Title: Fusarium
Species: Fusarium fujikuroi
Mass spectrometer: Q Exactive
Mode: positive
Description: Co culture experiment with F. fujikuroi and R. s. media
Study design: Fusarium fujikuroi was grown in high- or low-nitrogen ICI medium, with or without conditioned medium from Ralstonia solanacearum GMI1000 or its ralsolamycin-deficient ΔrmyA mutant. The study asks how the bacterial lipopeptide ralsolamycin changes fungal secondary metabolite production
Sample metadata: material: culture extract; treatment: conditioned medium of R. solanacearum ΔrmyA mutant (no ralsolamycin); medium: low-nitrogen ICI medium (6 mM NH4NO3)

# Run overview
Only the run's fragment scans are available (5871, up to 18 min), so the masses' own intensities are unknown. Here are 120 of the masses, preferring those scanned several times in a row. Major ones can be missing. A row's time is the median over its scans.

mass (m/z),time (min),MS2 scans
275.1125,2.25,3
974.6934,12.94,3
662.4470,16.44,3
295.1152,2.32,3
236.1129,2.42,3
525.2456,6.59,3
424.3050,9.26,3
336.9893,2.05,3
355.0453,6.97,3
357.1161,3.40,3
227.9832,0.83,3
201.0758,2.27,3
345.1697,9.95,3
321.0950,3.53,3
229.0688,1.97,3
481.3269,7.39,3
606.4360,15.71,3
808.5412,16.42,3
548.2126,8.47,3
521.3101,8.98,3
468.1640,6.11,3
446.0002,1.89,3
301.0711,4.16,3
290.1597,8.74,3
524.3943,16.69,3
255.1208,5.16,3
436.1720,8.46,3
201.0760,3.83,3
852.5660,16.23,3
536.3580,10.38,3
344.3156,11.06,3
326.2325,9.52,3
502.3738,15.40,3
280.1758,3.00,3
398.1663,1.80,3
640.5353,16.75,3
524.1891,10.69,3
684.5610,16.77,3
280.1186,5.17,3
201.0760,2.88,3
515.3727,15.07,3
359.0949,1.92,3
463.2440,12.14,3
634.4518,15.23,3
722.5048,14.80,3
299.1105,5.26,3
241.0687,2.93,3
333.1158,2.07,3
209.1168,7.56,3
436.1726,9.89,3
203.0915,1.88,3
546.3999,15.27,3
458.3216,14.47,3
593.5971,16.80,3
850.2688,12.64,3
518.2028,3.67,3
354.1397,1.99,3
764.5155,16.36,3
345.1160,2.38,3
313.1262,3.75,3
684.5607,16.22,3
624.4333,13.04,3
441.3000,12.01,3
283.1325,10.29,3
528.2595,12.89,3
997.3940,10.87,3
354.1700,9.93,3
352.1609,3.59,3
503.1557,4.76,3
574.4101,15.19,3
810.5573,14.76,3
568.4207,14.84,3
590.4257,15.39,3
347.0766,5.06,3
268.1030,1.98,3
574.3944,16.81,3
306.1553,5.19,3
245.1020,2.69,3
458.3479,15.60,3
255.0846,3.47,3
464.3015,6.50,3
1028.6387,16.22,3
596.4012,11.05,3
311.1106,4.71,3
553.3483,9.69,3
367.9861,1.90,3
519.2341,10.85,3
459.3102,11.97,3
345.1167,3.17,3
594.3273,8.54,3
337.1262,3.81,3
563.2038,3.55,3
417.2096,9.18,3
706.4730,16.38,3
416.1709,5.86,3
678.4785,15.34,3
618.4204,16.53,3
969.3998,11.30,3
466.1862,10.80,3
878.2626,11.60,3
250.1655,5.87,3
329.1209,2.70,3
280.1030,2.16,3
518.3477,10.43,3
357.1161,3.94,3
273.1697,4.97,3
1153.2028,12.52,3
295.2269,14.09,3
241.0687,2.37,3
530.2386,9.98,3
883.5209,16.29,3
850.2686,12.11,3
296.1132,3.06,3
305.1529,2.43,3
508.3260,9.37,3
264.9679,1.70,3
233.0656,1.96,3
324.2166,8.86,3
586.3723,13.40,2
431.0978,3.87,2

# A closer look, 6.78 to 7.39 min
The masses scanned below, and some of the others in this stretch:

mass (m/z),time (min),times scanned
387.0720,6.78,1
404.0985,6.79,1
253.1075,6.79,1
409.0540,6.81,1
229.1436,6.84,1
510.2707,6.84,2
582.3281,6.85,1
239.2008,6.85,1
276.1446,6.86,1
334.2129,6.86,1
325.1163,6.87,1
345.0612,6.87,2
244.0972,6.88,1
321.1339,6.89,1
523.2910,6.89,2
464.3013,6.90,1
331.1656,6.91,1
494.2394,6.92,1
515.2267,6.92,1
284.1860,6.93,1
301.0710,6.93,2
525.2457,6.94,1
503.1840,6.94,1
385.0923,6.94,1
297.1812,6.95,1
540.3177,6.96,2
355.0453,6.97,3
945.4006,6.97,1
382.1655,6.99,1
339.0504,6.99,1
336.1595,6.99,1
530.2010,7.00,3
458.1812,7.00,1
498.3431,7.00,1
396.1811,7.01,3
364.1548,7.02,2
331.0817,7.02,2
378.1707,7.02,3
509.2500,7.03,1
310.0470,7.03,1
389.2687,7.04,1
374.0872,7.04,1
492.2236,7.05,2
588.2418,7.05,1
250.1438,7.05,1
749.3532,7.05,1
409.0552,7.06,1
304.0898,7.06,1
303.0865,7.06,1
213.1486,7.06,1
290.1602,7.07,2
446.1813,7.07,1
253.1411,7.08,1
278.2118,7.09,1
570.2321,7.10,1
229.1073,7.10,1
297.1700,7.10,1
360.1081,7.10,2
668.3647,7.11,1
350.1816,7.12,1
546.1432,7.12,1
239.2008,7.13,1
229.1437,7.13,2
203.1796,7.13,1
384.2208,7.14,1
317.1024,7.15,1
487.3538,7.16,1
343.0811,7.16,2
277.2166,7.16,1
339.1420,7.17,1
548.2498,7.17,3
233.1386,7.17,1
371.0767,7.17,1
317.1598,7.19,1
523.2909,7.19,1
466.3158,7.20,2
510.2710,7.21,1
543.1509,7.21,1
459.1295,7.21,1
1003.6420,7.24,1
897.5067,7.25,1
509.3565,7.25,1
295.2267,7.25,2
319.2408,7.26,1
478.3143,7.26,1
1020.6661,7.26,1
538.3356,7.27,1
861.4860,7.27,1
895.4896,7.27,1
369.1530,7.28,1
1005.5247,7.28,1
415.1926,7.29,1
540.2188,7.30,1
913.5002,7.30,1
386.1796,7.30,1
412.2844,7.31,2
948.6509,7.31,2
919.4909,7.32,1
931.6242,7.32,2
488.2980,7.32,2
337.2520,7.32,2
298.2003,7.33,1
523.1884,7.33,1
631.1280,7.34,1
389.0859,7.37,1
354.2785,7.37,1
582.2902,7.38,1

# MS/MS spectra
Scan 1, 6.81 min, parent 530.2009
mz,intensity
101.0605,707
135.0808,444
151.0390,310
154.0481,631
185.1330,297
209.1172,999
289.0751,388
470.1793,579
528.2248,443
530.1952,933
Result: Low-mass fragments fit 135.0808 C9H11O+, 101.0605 C5H9O2+. No confident formula. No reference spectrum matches.

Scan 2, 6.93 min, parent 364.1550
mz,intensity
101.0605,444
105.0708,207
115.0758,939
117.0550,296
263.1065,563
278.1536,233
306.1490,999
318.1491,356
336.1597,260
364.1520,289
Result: Ion formula C22H22NO4+; adduct and structure open. Possibly formed in the source.
Peaks: m/z 364.1520 C22H22NO4+ (precursor) | m/z 336.1597 C21H22NO3+ loss of CO | m/z 318.1491 C21H20NO2+ loss of CH2O2 | m/z 306.1490 C20H20NO2+ loss of C2H2O2 | m/z 263.1065 C18H15O2+ loss of C4H7NO2 | m/z 117.0550 C5H9O3+ | m/z 115.0758 C6H11O2+ | m/z 105.0708 C8H9+ | m/z 101.0605 C5H9O2+

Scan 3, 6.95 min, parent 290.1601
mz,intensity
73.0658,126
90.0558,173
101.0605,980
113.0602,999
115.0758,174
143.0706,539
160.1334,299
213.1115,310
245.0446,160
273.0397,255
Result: Best ion formula, uncertain: C13H24NO6+.
Peaks: m/z 160.1334 C8H18NO2+ loss of C5H6O4 | m/z 143.0706 C7H11O3+ loss of C6H13NO3 | m/z 115.0758 C6H11O2+ loss of C7H13NO4 | m/z 113.0602 C6H9O2+ loss of C7H15NO4 | m/z 101.0605 C5H9O2+ loss of C8H15NO4 | m/z 73.0658 C4H9O+

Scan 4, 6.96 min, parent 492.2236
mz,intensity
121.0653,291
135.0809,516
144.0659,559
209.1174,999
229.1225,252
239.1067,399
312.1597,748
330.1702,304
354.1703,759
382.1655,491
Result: Formula candidates: C25H34NO9+ 0.51. Under C25H34NO9+: assigned product ions: 382.1655 C22H24NO5+, 354.1703 C21H24NO4+, 330.1702 C19H24NO4+, 312.1597 C19H22NO3+, 239.1067 C16H15O2+, 229.1225 C15H17O2+, 209.1174 C12H17O3+, 135.0809 C9H11O+, 121.0653 C8H9O+. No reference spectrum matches.

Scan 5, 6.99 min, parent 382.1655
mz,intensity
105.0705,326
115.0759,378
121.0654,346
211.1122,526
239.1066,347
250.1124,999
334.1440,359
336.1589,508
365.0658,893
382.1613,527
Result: Low-mass fragments fit 121.0654 C8H9O+, 115.0759 C6H11O2+, 105.0705 C8H9+. No confident formula. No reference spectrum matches.

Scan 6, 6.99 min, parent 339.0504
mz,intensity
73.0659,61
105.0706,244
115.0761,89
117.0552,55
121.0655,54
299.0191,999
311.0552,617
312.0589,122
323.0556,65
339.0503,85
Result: Low-mass fragments fit 121.0655 C8H9O+, 117.0552 C5H9O3+, 115.0761 C6H11O2+, 105.0706 C8H9+. Formula candidates: C18H11O7+ 0.69. Top candidate: [M+H]+ of C18H10O7. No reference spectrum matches.

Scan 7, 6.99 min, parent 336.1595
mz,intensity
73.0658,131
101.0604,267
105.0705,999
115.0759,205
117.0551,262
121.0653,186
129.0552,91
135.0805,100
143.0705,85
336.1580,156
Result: Ion formula C21H22NO3+; adduct and structure open. Possibly formed in the source.
Peaks: m/z 336.1580 C21H22NO3+ (precursor) | m/z 143.0705 C7H11O3+ loss of C14H11N | m/z 135.0805 C9H11O+ | m/z 129.0552 C6H9O3+ | m/z 121.0653 C8H9O+ | m/z 117.0551 C5H9O3+ | m/z 115.0759 C6H11O2+ | m/z 105.0705 C8H9+ | m/z 101.0604 C5H9O2+ | m/z 73.0658 C4H9O+

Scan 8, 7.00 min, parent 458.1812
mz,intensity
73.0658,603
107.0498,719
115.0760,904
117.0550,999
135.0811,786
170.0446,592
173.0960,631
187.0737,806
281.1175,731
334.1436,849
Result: Low-mass fragments fit 135.0811 C9H11O+, 117.0550 C5H9O3+, 115.0760 C6H11O2+, 107.0498 C7H7O+, 73.0658 C4H9O+. No confident formula. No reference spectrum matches.

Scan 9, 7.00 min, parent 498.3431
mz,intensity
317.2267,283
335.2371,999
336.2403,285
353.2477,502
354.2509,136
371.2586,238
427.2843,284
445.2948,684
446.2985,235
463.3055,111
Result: Ion C27H48NO7+, likely [M+NH4]+ of C27H44O7; structure open. Likely class: Steroids and steroid derivatives.
Candidates for C27H44O7 [M+NH4]+, with the chance of each: CC(CCC(=O)OCC(O)CO)C1CCC2C3C(=O)CC4CC(O)CCC4(C)C3CC(O)C12C (in silico) (20%) | not listed (80%)
Peaks: m/z 463.3055 C27H43O6+ loss of H2O + NH3 | m/z 445.2948 C27H41O5+ loss of 2 H2O + NH3 | m/z 427.2843 C27H39O4+ | m/z 371.2586 C24H35O3+ | m/z 353.2477 C24H33O2+ | m/z 335.2371 C24H31O+

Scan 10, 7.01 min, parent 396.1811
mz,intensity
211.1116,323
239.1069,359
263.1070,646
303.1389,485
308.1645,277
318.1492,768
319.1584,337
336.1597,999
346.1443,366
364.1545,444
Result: Ion C23H26NO5+, likely [M+H]+ of C23H25NO5; structure open.
Peaks: m/z 364.1545 C22H22NO4+ loss of CH4O | m/z 346.1443 C22H20NO3+ | m/z 336.1597 C21H22NO3+ loss of C2H4O2 | m/z 319.1584 C21H21NO2+• | m/z 318.1492 C21H20NO2+ loss of C2H6O3 | m/z 308.1645 C20H22NO2+ loss of C3H4O3 | m/z 303.1389 C21H19O2+ loss of C2H7NO3 | m/z 263.1070 C18H15O2+ loss of C5H11NO3 | m/z 239.1069 C16H15O2+ loss of C7H11NO3 | m/z 211.1116 C15H15O+ loss of C8H11NO4

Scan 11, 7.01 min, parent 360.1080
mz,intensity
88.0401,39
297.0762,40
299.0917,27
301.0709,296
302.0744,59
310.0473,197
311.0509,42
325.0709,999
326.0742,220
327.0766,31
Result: Best ion formula, uncertain: C18H18NO7+.
Peaks: m/z 325.0709 C18H13O6+ loss of H2O + NH3 | m/z 310.0473 C17H10O6+• | m/z 301.0709 C16H13O6+ loss of C2H5NO

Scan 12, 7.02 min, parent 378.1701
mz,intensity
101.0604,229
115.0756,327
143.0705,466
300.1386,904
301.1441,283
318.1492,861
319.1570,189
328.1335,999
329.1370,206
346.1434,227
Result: Best ion formula, uncertain: C23H24NO4+.
Peaks: m/z 328.1335 C22H18NO2+ | m/z 319.1570 C21H21NO2+• | m/z 318.1492 C21H20NO2+ loss of C2H4O2 | m/z 300.1386 C21H18NO+ loss of C2H6O3 | m/z 143.0705 C7H11O3+ | m/z 115.0756 C6H11O2+ | m/z 101.0604 C5H9O2+

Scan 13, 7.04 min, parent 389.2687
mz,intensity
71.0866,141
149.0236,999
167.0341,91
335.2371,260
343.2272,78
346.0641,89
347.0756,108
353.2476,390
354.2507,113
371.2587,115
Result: Ion formula C24H37O4+; adduct and structure open.
Peaks: m/z 371.2587 C24H35O3+ loss of H2O | m/z 353.2476 C24H33O2+ loss of 2 H2O | m/z 343.2272 C22H31O3+ loss of C2H6O | m/z 335.2371 C24H31O+ loss of 3 H2O | m/z 167.0341 C8H7O4+ | m/z 149.0236 C8H5O3+ | m/z 71.0866 C5H11+

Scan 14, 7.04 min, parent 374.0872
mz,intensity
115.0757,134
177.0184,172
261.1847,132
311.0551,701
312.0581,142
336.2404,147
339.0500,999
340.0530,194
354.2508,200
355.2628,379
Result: Ion C18H16NO8+, likely [M+NH4]+ of C18H12O8; structure open.
Peaks: m/z 339.0500 C18H11O7+ loss of H2O + NH3 | m/z 311.0551 C17H11O6+ loss of CH5NO2 | m/z 177.0184 C9H5O4+ loss of C9H11NO4

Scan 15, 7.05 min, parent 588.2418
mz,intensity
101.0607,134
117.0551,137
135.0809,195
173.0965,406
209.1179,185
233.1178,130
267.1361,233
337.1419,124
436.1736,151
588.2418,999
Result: Low-mass fragments fit 135.0809 C9H11O+, 117.0551 C5H9O3+, 101.0607 C5H9O2+. No confident formula. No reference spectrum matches.

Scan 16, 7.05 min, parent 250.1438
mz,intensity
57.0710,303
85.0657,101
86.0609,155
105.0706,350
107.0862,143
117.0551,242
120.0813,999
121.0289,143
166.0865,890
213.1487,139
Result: Ion formula C14H20NO3+; adduct and structure open. Likely class: Carboxylic acids and derivatives.
Peaks: m/z 166.0865 C9H12NO2+ loss of C5H8O | m/z 121.0289 C7H5O2+ loss of C7H15NO | m/z 120.0813 C8H10N+ loss of C6H10O3 | m/z 117.0551 C5H9O3+ loss of C9H11N | m/z 107.0862 C8H11+ loss of C6H9NO3 | m/z 105.0706 C8H9+ loss of C6H11NO3 | m/z 86.0609 C4H8NO+ loss of C10H12O2 | m/z 85.0657 C5H9O+ loss of C9H11NO2 | m/z 57.0710 C4H9+ loss of C10H11NO3

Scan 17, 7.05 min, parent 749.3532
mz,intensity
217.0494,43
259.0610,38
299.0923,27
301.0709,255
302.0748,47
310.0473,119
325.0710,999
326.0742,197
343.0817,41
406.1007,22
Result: Formula candidates: C42H53O12+ 0.58. Top candidate: [M+H]+ of C42H52O12. Under C42H53O12+: peaks explained: 343.0817 C18H15O7+, 325.0710 C18H13O6+, 301.0709 C16H13O6+, 217.0494 C12H9O4+. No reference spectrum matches.

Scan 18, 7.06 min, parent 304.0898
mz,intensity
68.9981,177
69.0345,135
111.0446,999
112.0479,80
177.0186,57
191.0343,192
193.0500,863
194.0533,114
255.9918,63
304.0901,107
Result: Ion C16H15O6+, likely [M+H]+ of C16H14O6; structure open. The selected precursor is its M+1 isotope peak.

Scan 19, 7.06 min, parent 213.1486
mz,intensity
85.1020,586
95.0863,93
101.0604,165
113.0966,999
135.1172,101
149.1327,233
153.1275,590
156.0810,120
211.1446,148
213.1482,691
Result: Ion formula C12H21O3+; adduct and structure open.
Peaks: m/z 153.1275 C10H17O+ loss of C2H4O2 | m/z 149.1327 C11H17+ loss of CH2O2 + H2O | m/z 135.1172 C10H15+ loss of C2H6O3 | m/z 113.0966 C7H13O+ loss of C5H8O2 | m/z 101.0604 C5H9O2+ loss of C7H12O | m/z 95.0863 C7H11+ loss of C5H10O3 | m/z 85.1020 C6H13+ loss of C6H8O3

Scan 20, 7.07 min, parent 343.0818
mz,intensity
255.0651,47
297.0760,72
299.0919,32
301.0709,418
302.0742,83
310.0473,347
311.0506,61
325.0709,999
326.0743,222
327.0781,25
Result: Ion C18H15O7+, likely [M+H]+ of C18H14O7; structure open.
Candidates for C18H14O7 [M+H]+, with the chance of each: CC(=O)c1c(O)cc(O)cc1Cc1cc2cc(O)cc(O)c2c(=O)o1 (in silico) (6%) | COc1cc2oc3c(c(=O)c2c(O)c1C)-c1ccc(O)cc1OC3O (5%) | not listed (89%)
Peaks: m/z 325.0709 C18H13O6+ loss of H2O | m/z 310.0473 C17H10O6+• | m/z 301.0709 C16H13O6+ loss of C2H2O | m/z 297.0760 C17H13O5+ loss of CH2O2 | m/z 255.0651 C15H11O4+ loss of C3H4O3

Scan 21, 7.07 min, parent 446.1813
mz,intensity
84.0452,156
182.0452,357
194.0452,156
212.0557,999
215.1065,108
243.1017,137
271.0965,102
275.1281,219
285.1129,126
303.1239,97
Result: Ion C23H28NO8+, likely [M+H]+ of C23H27NO8; structure open.
Peaks: m/z 303.1239 C17H19O5+ loss of C6H9NO3 | m/z 285.1129 C17H17O4+ loss of C6H11NO4 | m/z 275.1281 C16H19O4+ loss of C7H9NO4 | m/z 271.0965 C16H15O4+ loss of C7H13NO4 | m/z 243.1017 C15H15O3+ | m/z 215.1065 C14H15O2+ | m/z 212.0557 C9H10NO5+ | m/z 194.0452 C9H8NO4+ | m/z 182.0452 C8H8NO4+ | m/z 84.0452 C4H6NO+

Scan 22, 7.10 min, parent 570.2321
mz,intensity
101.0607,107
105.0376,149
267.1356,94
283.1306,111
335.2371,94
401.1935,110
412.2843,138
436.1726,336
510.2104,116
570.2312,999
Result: Ion C28H37NNaO10+, likely [M+Na]+ of C28H37NO10; structure open. This ion alone may not settle the call.
Peaks: m/z 570.2312 C28H37NNaO10+ (precursor) | m/z 510.2104 C26H33NNaO8+ loss of C2H4O2 | m/z 401.1935 C21H30NaO6+ loss of C7H7NO4 | m/z 283.1306 C16H20NaO3+ | m/z 267.1356 C16H20NaO2+ | m/z 101.0607 C5H9O2+

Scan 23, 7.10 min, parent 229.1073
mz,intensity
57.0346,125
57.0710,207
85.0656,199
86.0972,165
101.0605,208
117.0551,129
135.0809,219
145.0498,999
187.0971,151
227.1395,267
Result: Mass differences fit C2H2O to 187.0971. Low-mass fragments fit 135.0809 C9H11O+, 117.0551 C5H9O3+, 101.0605 C5H9O2+, 86.0972 C5H12N+, 85.0656 C5H9O+. No confident formula. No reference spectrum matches.

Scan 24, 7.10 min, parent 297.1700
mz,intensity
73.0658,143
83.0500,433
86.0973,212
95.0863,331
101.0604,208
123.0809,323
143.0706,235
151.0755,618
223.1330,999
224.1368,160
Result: Low-mass fragments fit 143.0706 C7H11O3+, 123.0809 C8H11O+, 101.0604 C5H9O2+, 95.0863 C7H11+, 86.0973 C5H12N+, 83.0500 C5H7O+, 73.0658 C4H9O+. No confident formula. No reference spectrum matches.

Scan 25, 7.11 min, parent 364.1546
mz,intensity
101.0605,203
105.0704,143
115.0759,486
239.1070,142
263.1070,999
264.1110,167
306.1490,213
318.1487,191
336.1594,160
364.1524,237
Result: Ion formula C22H22NO4+; adduct and structure open.
Peaks: m/z 364.1524 C22H22NO4+ (precursor) | m/z 336.1594 C21H22NO3+ loss of CO | m/z 318.1487 C21H20NO2+ loss of CH2O2 | m/z 306.1490 C20H20NO2+ loss of C2H2O2 | m/z 263.1070 C18H15O2+ loss of C4H7NO2 | m/z 239.1070 C16H15O2+ loss of C6H7NO2 | m/z 115.0759 C6H11O2+ | m/z 105.0704 C8H9+ | m/z 101.0605 C5H9O2+

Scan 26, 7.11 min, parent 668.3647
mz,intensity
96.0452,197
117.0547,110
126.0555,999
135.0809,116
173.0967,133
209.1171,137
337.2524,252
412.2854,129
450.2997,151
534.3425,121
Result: Low-mass fragments fit 135.0809 C9H11O+, 126.0555 C6H8NO2+, 117.0547 C5H9O3+, 96.0452 C5H6NO+. Formula candidates: C34H54NO12+ 0.48. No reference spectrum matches.

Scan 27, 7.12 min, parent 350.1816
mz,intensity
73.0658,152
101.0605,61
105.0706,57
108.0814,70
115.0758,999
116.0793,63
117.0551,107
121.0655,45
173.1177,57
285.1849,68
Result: Ion C15H28NO8+, likely [M+NH4]+ of C15H24O8; structure open. This scan alone may not settle the call.
Peaks: m/z 173.1177 C9H17O3+ loss of C6H11NO5 | m/z 121.0655 C8H9O+ | m/z 117.0551 C5H9O3+ | m/z 115.0758 C6H11O2+ | m/z 105.0706 C8H9+ | m/z 101.0605 C5H9O2+ | m/z 73.0658 C4H9O+

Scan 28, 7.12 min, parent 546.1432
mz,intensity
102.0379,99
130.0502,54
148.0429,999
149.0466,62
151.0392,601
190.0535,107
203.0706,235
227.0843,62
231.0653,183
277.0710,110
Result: Best ion formula, uncertain: C26H28NO10S+.
Peaks: m/z 277.0710 C14H13O6+ | m/z 231.0653 C13H11O4+ | m/z 203.0706 C12H11O3+ | m/z 190.0535 C7H12NO3S+ | m/z 151.0392 C8H7O3+ | m/z 148.0429 C5H10NO2S+ | m/z 130.0502 C5H8NO3+ | m/z 102.0379 C4H8NS+

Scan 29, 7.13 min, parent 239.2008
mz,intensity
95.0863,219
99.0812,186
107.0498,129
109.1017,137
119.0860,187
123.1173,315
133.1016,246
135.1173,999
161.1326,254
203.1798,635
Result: Ion C15H27O2+, likely [M+H]+ of C15H26O2; structure open.
Candidates for C15H26O2 [M+H]+, with the chance of each: Bisabolol oxide A, CC1=CCC(C2(C)CCC(O)C(C)(C)O2)CC1 (22%) | Bisabolol oxide B, CC1=CCC(C2(C)CCC(C(C)(C)O)O2)CC1 (7%) | Armillariol A, CC1=CCC(C(C)=CCC(O)C(C)(C)O)CC1 (5%) | not listed (66%)
Peaks: m/z 203.1798 C15H23+ loss of 2 H2O | m/z 161.1326 C12H17+ | m/z 135.1173 C10H15+ loss of C5H12O2 | m/z 123.1173 C9H15+ loss of C6H12O2 | m/z 119.0860 C9H11+ | m/z 109.1017 C8H13+ loss of C7H14O2 | m/z 107.0498 C7H7O+ | m/z 99.0812 C6H11O+ loss of C9H16O | m/z 95.0863 C7H11+ loss of C8H16O2

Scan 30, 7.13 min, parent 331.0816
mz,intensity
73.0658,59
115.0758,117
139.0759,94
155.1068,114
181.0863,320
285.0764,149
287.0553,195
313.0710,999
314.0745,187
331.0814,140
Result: Ion formula C17H15O7+; adduct and structure open.
Peaks: m/z 331.0814 C17H15O7+ (precursor) | m/z 313.0710 C17H13O6+ loss of H2O | m/z 287.0553 C15H11O6+ loss of C2H4O | m/z 285.0764 C16H13O5+ loss of CH2O2

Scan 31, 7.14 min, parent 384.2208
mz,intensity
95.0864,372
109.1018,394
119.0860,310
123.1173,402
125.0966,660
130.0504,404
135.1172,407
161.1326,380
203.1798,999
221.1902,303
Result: Formula candidates: C20H34NO4S+ 0.84. Under C20H34NO4S+: fragment formulas: 221.1902 C15H25O+, 203.1798 C15H23+, 161.1326 C12H17+, 135.1172 C10H15+, 130.0504 C5H8NO3+, 125.0966 C8H13O+, 123.1173 C9H15+, 119.0860 C9H11+, 109.1018 C8H13+, 95.0864 C7H11+. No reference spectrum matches. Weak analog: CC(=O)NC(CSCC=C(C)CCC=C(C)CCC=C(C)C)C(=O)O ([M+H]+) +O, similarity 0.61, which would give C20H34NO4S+.

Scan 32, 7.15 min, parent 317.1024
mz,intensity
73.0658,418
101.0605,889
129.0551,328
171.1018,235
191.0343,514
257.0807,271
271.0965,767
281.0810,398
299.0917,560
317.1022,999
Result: Ion C17H17O6+, likely [M+H]+ of C17H16O6; structure open.
Peaks: m/z 317.1022 C17H17O6+ (precursor) | m/z 299.0917 C17H15O5+ loss of H2O | m/z 281.0810 C17H13O4+ loss of 2 H2O | m/z 271.0965 C16H15O4+ loss of CH2O2 | m/z 257.0807 C15H13O4+ loss of C2H4O2 | m/z 191.0343 C10H7O4+ loss of C7H10O2 | m/z 129.0551 C6H9O3+ loss of C11H8O3 | m/z 101.0605 C5H9O2+ | m/z 73.0658 C4H9O+

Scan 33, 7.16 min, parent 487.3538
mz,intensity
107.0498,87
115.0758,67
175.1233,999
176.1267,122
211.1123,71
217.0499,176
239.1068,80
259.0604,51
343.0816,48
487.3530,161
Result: Low-mass fragments fit 115.0758 C6H11O2+, 107.0498 C7H7O+. Formula candidates: C29H47N2O4+ 0.20. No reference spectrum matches.

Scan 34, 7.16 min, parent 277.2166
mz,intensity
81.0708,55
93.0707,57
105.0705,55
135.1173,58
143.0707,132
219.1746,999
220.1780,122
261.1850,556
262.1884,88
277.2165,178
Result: Best ion formula, uncertain: C18H29O2+.
Peaks: m/z 277.2165 C18H29O2+ (precursor) | m/z 261.1850 C17H25O2+ loss of CH4 | m/z 219.1746 C15H23O+ loss of C3H6O | m/z 135.1173 C10H15+ loss of C8H14O2 | m/z 105.0705 C8H9+ loss of C10H20O2 | m/z 93.0707 C7H9+ loss of C11H20O2 | m/z 81.0708 C6H9+ loss of C12H20O2

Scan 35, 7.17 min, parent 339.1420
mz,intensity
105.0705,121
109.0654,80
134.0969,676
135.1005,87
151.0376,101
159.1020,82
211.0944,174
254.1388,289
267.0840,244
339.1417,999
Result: Low-mass fragments fit 134.0969 C9H12N+, 109.0654 C7H9O+, 105.0705 C8H9+. No confident formula. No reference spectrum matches.

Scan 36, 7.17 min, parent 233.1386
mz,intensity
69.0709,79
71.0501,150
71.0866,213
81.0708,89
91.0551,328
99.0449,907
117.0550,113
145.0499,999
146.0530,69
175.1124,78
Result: Ion C11H21O5+, likely [M+H]+ of C11H20O5; structure open.
Peaks: m/z 145.0499 C6H9O4+ loss of C5H12O | m/z 117.0550 C5H9O3+ loss of C6H12O2 | m/z 99.0449 C5H7O2+ loss of C6H14O3 | m/z 91.0551 C7H7+ | m/z 81.0708 C6H9+ loss of C5H12O5 | m/z 71.0866 C5H11+ loss of C6H10O5 | m/z 71.0501 C4H7O+ loss of C7H14O4 | m/z 69.0709 C5H9+ loss of C6H12O5

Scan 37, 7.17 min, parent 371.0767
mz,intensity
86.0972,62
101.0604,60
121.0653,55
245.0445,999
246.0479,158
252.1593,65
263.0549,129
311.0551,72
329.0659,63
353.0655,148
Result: Best ion formula, uncertain: C19H15O8+.
Peaks: m/z 353.0655 C19H13O7+ loss of H2O | m/z 329.0659 C17H13O7+ loss of C2H2O | m/z 311.0551 C17H11O6+ loss of C2H4O2 | m/z 263.0549 C13H11O6+ loss of C6H4O2 | m/z 245.0445 C13H9O5+ loss of C6H6O3 | m/z 121.0653 C8H9O+

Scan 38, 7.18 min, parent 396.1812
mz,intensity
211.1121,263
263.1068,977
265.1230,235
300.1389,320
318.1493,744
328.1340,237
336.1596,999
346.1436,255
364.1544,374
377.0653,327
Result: Ion formula C23H26NO5+; adduct and structure open.
Peaks: m/z 364.1544 C22H22NO4+ loss of CH4O | m/z 346.1436 C22H20NO3+ | m/z 336.1596 C21H22NO3+ loss of C2H4O2 | m/z 328.1340 C22H18NO2+ | m/z 318.1493 C21H20NO2+ loss of C2H6O3 | m/z 300.1389 C21H18NO+ | m/z 265.1230 C18H17O2+ loss of C5H9NO3 | m/z 263.1068 C18H15O2+ loss of C5H11NO3 | m/z 211.1121 C15H15O+ loss of C8H11NO4

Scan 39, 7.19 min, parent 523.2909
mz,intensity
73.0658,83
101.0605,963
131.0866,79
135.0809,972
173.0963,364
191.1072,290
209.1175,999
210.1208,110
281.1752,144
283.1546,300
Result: Low-mass fragments fit 135.0809 C9H11O+, 131.0866 C10H11+, 101.0605 C5H9O2+, 73.0658 C4H9O+. Formula candidates: C29H39N4O5+ 0.11. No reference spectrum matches.

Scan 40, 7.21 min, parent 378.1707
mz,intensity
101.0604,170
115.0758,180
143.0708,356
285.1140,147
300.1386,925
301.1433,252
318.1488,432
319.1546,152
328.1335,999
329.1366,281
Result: Best ion formula, uncertain: C23H24NO4+.
Peaks: m/z 328.1335 C22H18NO2+ | m/z 318.1488 C21H20NO2+ loss of C2H4O2 | m/z 300.1386 C21H18NO+ loss of C2H6O3 | m/z 285.1140 C17H17O4+ loss of C6H7N | m/z 143.0708 C7H11O3+ | m/z 115.0758 C6H11O2+ | m/z 101.0604 C5H9O2+

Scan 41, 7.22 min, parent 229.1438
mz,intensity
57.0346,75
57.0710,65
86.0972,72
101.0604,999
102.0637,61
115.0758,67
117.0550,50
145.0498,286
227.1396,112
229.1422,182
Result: Ion C12H21O4+, likely [M+H]+ of C12H20O4; structure open.
Peaks: m/z 229.1422 C12H21O4+ (precursor) | m/z 145.0498 C6H9O4+ loss of C6H12 | m/z 117.0550 C5H9O3+ loss of C7H12O | m/z 115.0758 C6H11O2+ loss of C6H10O2 | m/z 101.0604 C5H9O2+ loss of C7H12O2 | m/z 57.0710 C4H9+ loss of C8H12O4 | m/z 57.0346 C3H5O+ loss of C9H16O3

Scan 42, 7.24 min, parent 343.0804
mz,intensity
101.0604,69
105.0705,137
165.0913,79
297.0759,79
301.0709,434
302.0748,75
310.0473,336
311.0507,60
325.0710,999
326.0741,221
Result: Ion C18H15O7+, likely [M+H]+ of C18H14O7; structure open.
Candidates for C18H14O7 [M+H]+, with the chance of each: CC(=O)c1c(O)cc(O)cc1Cc1cc2cc(O)cc(O)c2c(=O)o1 (in silico) (6%) | COc1cc2oc3c(c(=O)c2c(O)c1C)-c1ccc(O)cc1OC3O (5%) | not listed (89%)
Peaks: m/z 325.0710 C18H13O6+ loss of H2O | m/z 310.0473 C17H10O6+• | m/z 301.0709 C16H13O6+ loss of C2H2O | m/z 297.0759 C17H13O5+ loss of CH2O2 | m/z 105.0705 C8H9+

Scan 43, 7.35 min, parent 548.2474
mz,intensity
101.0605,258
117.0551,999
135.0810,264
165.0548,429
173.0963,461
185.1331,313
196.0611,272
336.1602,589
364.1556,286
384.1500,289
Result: Low-mass fragments fit 135.0810 C9H11O+, 117.0551 C5H9O3+, 101.0605 C5H9O2+. No confident formula. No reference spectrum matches.

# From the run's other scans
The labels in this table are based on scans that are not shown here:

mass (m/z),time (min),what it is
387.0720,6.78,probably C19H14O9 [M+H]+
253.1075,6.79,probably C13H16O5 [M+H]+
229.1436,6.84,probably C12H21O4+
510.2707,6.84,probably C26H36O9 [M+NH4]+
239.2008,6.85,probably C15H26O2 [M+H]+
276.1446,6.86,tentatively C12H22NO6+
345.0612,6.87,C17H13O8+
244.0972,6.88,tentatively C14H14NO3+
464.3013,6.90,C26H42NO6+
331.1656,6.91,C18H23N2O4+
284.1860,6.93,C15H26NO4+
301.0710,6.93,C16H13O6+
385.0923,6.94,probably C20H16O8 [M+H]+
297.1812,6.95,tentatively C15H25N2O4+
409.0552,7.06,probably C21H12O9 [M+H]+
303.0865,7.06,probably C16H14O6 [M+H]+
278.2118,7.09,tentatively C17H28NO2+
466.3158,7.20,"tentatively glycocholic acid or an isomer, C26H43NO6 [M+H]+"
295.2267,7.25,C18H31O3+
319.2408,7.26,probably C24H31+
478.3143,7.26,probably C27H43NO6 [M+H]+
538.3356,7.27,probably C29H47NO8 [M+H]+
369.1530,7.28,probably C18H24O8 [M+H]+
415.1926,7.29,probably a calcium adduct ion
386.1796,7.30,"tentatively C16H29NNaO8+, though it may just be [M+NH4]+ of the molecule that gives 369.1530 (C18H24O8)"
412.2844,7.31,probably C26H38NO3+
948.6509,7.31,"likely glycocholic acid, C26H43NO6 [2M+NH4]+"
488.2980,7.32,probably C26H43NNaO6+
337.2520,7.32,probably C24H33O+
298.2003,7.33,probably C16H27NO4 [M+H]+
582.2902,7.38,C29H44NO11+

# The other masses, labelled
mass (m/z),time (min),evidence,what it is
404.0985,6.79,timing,probably [M+NH4]+ of the molecule that gives 387.0720 (C19H14O9)
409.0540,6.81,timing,probably [M+Na]+ of the molecule that gives 387.0720 (C19H14O9)
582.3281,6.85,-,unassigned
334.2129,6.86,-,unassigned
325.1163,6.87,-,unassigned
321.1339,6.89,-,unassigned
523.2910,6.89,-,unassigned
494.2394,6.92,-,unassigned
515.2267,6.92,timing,probably [M+Na]+ of the molecule that gives 510.2707 (C26H36O9)
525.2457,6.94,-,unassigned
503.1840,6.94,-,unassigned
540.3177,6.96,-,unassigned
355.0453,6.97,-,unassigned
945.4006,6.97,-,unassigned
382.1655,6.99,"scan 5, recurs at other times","unassigned (perhaps background, or a peak's tail)"
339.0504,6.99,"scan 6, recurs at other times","unassigned (perhaps background, or a peak's tail)"
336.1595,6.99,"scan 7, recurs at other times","probably C21H22NO3+ (perhaps background, or a peak's tail)"
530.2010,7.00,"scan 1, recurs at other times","unassigned (perhaps background, or a peak's tail)"
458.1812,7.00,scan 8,unassigned
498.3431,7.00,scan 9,probably C27H44O7 [M+NH4]+
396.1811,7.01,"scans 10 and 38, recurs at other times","probably C23H25NO5 [M+H]+ (perhaps background, or a peak's tail)"
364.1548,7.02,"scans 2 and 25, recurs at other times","C22H22NO4+ (perhaps background, or a peak's tail)"
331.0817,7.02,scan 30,C17H15O7+
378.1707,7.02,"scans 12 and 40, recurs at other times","tentatively C23H24NO4+ (perhaps background, or a peak's tail)"
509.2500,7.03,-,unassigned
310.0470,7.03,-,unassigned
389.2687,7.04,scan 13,C24H37O4+
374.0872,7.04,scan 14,probably C18H12O8 [M+NH4]+
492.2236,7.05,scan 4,unassigned
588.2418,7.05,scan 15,unassigned
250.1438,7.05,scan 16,C14H20NO3+
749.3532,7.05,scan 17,unassigned
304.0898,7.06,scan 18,perhaps an isotope peak of C16H15O6+
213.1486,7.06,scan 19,C12H21O3+
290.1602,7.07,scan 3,tentatively C13H24NO6+
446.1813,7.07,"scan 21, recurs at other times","probably C23H27NO8 [M+H]+ (perhaps background, or a peak's tail)"
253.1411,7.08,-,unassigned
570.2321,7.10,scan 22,probably C28H37NO10 [M+Na]+
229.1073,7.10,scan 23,unassigned
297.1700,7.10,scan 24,unassigned
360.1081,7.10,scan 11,tentatively C18H18NO7+
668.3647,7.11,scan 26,unassigned
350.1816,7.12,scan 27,probably C15H24O8 [M+NH4]+
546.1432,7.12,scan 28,tentatively C26H28NO10S+
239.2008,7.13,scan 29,probably C15H26O2 [M+H]+
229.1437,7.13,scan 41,probably C12H20O4 [M+H]+
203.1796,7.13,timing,probably [M+H-2H2O]+ of the molecule that gives 239.2008 (C15H26O2)
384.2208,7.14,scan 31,unassigned
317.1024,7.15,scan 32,probably C17H16O6 [M+H]+
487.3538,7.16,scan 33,unassigned
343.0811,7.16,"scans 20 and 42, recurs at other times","probably C18H14O7 [M+H]+ (perhaps background, or a peak's tail)"
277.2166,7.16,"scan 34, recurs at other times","tentatively C18H29O2+ (perhaps background, or a peak's tail)"
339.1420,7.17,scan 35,unassigned
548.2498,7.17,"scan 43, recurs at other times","unassigned (perhaps background, or a peak's tail)"
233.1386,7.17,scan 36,probably C11H20O5 [M+H]+
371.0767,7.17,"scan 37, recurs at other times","tentatively C19H15O8+ (perhaps background, or a peak's tail)"
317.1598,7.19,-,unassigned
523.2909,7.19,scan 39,unassigned
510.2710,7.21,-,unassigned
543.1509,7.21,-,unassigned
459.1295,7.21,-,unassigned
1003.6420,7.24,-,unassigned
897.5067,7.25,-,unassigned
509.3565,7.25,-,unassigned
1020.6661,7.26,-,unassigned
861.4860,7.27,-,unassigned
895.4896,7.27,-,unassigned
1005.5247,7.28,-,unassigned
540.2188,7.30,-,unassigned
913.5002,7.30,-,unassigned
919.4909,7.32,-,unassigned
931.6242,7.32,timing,probably [2M+H]+ of the molecule that gives 948.6509 (likely glycocholic acid)
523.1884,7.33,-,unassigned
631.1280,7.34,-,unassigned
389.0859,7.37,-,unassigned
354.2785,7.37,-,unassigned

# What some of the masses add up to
- At 6.78 min, 3 masses probably come from one molecule, C19H14O9: 387.0720 [M+H]+, 409.0540 [M+Na]+ and 404.0985 [M+NH4]+.
- At 6.84 min, 2 masses probably come from one molecule, C26H36O9: 510.2707 [M+NH4]+ and 515.2267 [M+Na]+.
- At 7.13 min, 2 masses probably come from one molecule, C15H26O2: 239.2008 [M+H]+ and 203.1796 [M+H-2H2O]+.
- At 7.31 min, 2 masses probably come from one molecule, likely glycocholic acid (C26H43NO6): 948.6509 [2M+NH4]+ and 931.6242 [2M+H]+.